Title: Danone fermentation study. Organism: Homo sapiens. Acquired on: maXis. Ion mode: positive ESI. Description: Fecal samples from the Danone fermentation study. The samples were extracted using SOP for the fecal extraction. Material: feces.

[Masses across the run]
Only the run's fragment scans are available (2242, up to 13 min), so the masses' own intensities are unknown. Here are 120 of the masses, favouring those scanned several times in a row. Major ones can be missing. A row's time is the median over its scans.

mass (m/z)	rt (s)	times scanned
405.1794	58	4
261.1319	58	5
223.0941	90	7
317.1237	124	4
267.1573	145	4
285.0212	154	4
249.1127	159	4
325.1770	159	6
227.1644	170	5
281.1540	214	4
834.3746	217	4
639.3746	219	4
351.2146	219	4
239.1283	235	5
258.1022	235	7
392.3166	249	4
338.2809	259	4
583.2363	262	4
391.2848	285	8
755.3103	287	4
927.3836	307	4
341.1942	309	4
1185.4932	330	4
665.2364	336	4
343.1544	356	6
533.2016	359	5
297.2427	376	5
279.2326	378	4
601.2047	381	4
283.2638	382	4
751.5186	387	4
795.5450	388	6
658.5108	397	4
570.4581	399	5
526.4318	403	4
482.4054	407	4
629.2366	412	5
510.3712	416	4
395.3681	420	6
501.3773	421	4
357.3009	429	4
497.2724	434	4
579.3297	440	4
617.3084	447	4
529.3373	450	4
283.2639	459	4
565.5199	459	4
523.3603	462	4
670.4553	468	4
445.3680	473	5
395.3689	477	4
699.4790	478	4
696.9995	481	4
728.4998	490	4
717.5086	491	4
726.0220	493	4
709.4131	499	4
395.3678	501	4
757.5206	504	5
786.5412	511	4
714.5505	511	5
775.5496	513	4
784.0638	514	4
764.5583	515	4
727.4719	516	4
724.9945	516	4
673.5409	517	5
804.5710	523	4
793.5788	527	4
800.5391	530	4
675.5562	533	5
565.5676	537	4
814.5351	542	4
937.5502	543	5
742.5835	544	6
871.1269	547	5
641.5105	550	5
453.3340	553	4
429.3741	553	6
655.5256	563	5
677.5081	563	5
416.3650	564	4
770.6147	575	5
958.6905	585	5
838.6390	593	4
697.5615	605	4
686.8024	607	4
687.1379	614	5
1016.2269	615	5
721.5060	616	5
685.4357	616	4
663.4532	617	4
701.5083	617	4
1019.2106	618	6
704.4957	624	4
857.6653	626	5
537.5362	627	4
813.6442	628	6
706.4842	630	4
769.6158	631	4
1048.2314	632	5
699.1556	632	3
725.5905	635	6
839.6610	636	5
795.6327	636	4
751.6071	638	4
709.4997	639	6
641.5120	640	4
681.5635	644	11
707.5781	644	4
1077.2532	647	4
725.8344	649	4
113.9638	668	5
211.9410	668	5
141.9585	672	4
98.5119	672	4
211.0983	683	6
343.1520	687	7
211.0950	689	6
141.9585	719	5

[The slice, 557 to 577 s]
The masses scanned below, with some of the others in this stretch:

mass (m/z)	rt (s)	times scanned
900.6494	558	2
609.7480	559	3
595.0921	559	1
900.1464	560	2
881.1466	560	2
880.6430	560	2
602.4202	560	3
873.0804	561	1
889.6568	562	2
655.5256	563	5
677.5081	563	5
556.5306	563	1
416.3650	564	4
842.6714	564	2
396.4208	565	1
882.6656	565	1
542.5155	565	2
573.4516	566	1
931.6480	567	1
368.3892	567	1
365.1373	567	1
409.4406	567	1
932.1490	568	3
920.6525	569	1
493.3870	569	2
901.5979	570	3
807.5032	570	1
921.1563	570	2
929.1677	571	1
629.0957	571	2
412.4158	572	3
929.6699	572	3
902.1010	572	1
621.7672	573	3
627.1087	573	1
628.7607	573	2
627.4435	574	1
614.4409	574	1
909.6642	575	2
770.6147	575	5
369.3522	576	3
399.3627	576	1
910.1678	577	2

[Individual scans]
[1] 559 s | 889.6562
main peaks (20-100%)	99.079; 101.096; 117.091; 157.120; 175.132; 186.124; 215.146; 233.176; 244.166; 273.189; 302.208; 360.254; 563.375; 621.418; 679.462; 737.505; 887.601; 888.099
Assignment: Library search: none. No formula scored well. Small ions: 117.091 C6H13O2+.

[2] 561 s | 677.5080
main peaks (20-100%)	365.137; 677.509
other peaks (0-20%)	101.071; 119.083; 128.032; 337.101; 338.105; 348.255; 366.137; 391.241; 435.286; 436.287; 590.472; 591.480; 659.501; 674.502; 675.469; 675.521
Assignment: Ion formula C37H70N2NaO7+; adduct and structure open. This ion alone may not settle the call.

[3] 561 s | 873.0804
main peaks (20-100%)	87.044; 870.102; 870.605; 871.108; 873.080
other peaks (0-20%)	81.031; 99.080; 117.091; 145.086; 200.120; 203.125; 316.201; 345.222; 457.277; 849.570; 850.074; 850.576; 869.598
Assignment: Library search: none. No formula scored well. Small ions: 117.091 C6H13O2+, 87.044 C4H7O2+.

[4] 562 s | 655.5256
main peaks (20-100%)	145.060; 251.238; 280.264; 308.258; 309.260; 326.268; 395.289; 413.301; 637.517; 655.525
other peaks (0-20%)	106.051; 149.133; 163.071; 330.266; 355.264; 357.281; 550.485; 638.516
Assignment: C37H71N2O7+; most likely C37H70N2O7 as [M+H]+. No structure assigned. Confidence 0.99. Class: Carboxylic acids and derivatives.
Assigned peaks:
m/z 655.525 precursor
m/z 637.517 C37H69N2O6+ (H2O lost)
m/z 550.485 C34H64NO4+
m/z 413.301 C22H41N2O5+
m/z 395.289 C22H39N2O4+
m/z 357.281 C24H37O2+
m/z 355.264 C24H35O2+
m/z 330.266 C18H36NO4+
m/z 326.268 C19H36NO3+
m/z 308.258 C19H34NO2+
m/z 280.264 C18H34NO+
m/z 251.238 C17H31O+
m/z 163.071 C5H11N2O4+
m/z 149.133 C11H17+
m/z 145.060 C5H9N2O3+
m/z 106.051 C3H8NO3+

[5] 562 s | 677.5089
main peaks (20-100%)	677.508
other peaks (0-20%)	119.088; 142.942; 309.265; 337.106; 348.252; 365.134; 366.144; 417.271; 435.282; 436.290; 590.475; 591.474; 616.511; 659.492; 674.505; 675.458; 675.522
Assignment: Elutes with scan 4, and together they fit one molecule, C37H70N2O7, as [M+H]+ there and [M+Na]+ here. The ion is then C37H70N2NaO7+.

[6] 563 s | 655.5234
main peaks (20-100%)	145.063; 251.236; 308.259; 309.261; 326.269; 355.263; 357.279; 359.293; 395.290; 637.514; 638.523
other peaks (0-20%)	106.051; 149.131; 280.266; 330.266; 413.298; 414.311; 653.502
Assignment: C37H71N2O7+; most likely C37H70N2O7 as [M+H]+. No structure assigned. This scan alone may not settle the call. Confidence 0.84.
Assigned peaks:
m/z 638.523 C37H70N2O6+•
m/z 637.514 C37H69N2O6+ (H2O lost)
m/z 395.290 C22H39N2O4+
m/z 359.293 C24H39O2+
m/z 357.279 C24H37O2+
m/z 355.263 C24H35O2+
m/z 330.266 C18H36NO4+
m/z 326.269 C19H36NO3+
m/z 308.259 C19H34NO2+
Chance of each structure for C37H70N2O7 [M+H]+:
CC(C)CCCCCCCCCCCC(=O)OC(CCCCCCCCCCCC(C)C)CC(=O)NCC(=O)NC(CO)C(=O)O (0.19)
NAGlySer 15:0/17:0, CCCCCCCCCCCCCCC(=O)OC(CCCCCCCC)CCCCCCCC(=O)NCC(=O)NC(CO)C(=O)O (0.13)
CCCC(C)CCCCCCCCCC(CC(=O)NCC(=O)NC(CO)C(=O)O)OC(=O)CCCCCCCCCCCC(C)C (0.05)
CCCCCCCCCCCCCC(CCCCCCCC(=O)NCC(=O)NC(CO)C(=O)O)OC(=O)CCCCCCCCC (0.03)
CCCCCCCCCCCC(=O)OC(CCCCCCCCCCC)CCCCCCCC(=O)NCC(=O)NC(CO)C(=O)O (0.03)
other (0.57)

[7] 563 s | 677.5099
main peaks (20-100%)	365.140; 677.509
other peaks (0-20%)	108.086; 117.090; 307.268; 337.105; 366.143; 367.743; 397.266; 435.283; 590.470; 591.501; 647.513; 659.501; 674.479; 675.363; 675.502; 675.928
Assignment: Appears at about the same time as scan 4, and the two masses fit one molecule, C37H70N2O7, as [M+H]+ there and [M+Na]+ here. The ion is then C37H70N2NaO7+.

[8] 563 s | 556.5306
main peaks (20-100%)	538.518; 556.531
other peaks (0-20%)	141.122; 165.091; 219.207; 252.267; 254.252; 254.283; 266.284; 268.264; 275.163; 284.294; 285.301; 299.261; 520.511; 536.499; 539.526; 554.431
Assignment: Probably Cer 34:0;O3, C34H69NO4, as [M+H]+.

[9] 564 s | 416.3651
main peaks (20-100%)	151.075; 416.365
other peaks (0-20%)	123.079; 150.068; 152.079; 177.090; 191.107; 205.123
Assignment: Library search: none. Candidate ion formulas, none certain: C24H51NO2P+ 0.11.

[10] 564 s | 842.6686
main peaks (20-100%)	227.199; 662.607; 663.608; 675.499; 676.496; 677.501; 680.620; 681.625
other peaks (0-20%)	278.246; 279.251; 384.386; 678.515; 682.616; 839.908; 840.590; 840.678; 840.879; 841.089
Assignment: Ion formula C48H92NO10+; adduct and structure open. This scan alone may not settle the call.

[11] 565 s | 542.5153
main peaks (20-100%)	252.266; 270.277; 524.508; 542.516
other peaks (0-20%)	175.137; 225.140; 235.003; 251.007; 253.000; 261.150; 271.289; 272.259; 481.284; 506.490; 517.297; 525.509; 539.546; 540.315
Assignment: Ion formula C33H68NO4+; adduct and structure open.

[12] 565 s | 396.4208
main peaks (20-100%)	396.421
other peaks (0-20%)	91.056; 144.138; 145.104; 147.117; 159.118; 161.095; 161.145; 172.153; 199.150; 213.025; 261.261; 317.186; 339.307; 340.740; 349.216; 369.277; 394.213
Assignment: Ion formula probably C26H54NO+. This scan alone may not settle the call.

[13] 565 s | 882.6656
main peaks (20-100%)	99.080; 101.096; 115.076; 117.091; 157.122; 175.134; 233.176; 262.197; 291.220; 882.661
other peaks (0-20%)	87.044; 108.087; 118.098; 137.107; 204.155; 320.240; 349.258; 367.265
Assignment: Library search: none. No formula scored well. Small ions: 137.107 C8H13N2+, 118.098 C4H12N3O+, 115.076 C6H11O2+, 101.096 C6H13O+, 87.044 C4H7O2+.

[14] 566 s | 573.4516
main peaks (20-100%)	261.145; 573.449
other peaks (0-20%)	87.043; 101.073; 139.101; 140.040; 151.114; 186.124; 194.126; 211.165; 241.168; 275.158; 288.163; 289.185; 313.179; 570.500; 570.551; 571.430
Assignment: Ion formula probably C36H61O5+. This scan alone may not settle the call.

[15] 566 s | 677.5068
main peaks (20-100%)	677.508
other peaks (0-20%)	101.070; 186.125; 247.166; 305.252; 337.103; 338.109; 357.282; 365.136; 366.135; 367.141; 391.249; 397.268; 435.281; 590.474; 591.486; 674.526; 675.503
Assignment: Appears at about the same time as scan 4, and the two masses fit one molecule, C37H70N2O7, as [M+H]+ there and [M+Na]+ here. The ion is then C37H70N2NaO7+.

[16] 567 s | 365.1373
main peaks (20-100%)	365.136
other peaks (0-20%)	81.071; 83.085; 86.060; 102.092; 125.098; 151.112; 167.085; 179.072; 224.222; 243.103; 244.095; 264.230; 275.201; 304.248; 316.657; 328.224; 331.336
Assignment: Ion formula probably C20H22NaO5+. This scan alone may not settle the call.

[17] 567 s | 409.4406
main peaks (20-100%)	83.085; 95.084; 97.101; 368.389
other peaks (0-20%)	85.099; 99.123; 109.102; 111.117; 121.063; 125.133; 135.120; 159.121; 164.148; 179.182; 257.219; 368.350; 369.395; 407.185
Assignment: Ion formula probably C28H57O+.

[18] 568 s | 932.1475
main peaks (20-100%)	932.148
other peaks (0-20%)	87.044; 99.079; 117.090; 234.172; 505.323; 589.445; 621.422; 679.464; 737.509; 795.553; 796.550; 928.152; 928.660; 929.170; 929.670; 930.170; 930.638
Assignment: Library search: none. No formula scored well. Small ions: 87.044 C4H7O2+.

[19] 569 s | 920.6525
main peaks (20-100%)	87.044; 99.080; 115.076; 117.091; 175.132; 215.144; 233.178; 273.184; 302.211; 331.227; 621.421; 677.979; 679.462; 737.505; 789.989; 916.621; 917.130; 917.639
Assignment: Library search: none. No formula scored well. Small ions: 117.091 C6H13O2+, 115.076 C6H11O2+, 87.044 C4H7O2+.

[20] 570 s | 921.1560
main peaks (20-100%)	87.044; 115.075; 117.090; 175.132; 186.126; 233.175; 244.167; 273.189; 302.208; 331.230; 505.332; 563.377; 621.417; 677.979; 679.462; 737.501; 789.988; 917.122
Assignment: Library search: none. No formula scored well. Small ions: 87.044 C4H7O2+.

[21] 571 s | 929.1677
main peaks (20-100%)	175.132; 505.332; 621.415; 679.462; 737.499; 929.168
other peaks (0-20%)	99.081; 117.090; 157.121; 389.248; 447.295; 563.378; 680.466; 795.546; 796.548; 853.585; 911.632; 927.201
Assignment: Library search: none. No formula scored well. Small ions: 99.081 C6H11O+.

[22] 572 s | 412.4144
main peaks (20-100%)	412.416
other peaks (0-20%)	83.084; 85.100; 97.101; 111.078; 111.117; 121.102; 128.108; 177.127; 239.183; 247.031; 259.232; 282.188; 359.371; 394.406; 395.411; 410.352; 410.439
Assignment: Ion formula probably C26H54NO2+.

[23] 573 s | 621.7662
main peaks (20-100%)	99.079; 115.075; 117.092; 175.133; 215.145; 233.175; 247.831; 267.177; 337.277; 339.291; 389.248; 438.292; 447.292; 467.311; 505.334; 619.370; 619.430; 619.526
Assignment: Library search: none. No formula scored well. Small ions: 117.092 C6H13O2+, 115.075 C6H11O2+.

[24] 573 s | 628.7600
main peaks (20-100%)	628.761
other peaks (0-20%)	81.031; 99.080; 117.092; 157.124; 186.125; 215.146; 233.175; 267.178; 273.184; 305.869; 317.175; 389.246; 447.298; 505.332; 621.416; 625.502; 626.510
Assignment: Likely inorganic or metal-containing ion. This scan alone may not settle the call. Confidence 0.56.

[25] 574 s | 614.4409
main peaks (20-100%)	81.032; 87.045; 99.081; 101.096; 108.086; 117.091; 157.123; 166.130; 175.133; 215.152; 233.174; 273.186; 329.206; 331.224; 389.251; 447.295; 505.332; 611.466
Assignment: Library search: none. No formula scored well. Small ions: 117.091 C6H13O2+, 99.081 C6H11O+.

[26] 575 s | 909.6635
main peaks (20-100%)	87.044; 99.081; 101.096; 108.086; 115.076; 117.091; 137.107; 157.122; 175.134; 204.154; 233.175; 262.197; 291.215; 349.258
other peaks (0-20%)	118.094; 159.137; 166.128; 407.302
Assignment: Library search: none. No formula scored well. Small ions: 137.107 C8H13N2+, 115.076 C6H11O2+, 101.096 C6H13O+, 99.081 C6H11O+, 87.044 C4H7O2+.

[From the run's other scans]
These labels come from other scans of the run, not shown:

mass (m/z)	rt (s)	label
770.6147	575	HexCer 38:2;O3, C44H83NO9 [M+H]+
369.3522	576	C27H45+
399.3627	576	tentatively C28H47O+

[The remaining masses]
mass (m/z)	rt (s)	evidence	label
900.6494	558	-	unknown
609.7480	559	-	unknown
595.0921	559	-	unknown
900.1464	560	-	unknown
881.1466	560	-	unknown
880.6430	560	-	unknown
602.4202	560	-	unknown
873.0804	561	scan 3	unknown
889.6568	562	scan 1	unknown
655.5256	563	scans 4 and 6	probably C37H70N2O7 [M+H]+
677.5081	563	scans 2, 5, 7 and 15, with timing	probably [M+Na]+ of the molecule that gives 655.5256 (C37H70N2O7)
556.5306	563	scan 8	likely Cer 34:0;O3, C34H69NO4 [M+H]+
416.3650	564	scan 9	unknown
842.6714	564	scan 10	probably C48H92NO10+
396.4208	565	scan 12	tentatively C26H54NO+
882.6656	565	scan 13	unknown
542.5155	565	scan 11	probably C33H68NO4+
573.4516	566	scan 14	tentatively C36H61O5+
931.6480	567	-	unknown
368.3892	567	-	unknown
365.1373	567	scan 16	tentatively C20H22NaO5+
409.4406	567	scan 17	tentatively C28H57O+
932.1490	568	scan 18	unknown
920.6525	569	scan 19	unknown
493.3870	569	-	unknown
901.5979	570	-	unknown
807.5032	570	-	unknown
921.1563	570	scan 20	unknown
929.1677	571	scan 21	unknown
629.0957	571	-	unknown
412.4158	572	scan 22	tentatively C26H54NO2+
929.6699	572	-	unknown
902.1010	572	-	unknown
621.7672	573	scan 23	unknown
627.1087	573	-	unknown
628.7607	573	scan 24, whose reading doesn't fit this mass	unknown
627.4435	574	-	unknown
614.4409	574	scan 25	unknown
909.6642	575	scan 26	unknown
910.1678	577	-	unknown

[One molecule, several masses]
- At 563 s, 2 masses probably come from one molecule, C37H70N2O7: 655.5256 [M+H]+ and 677.5081 [M+Na]+.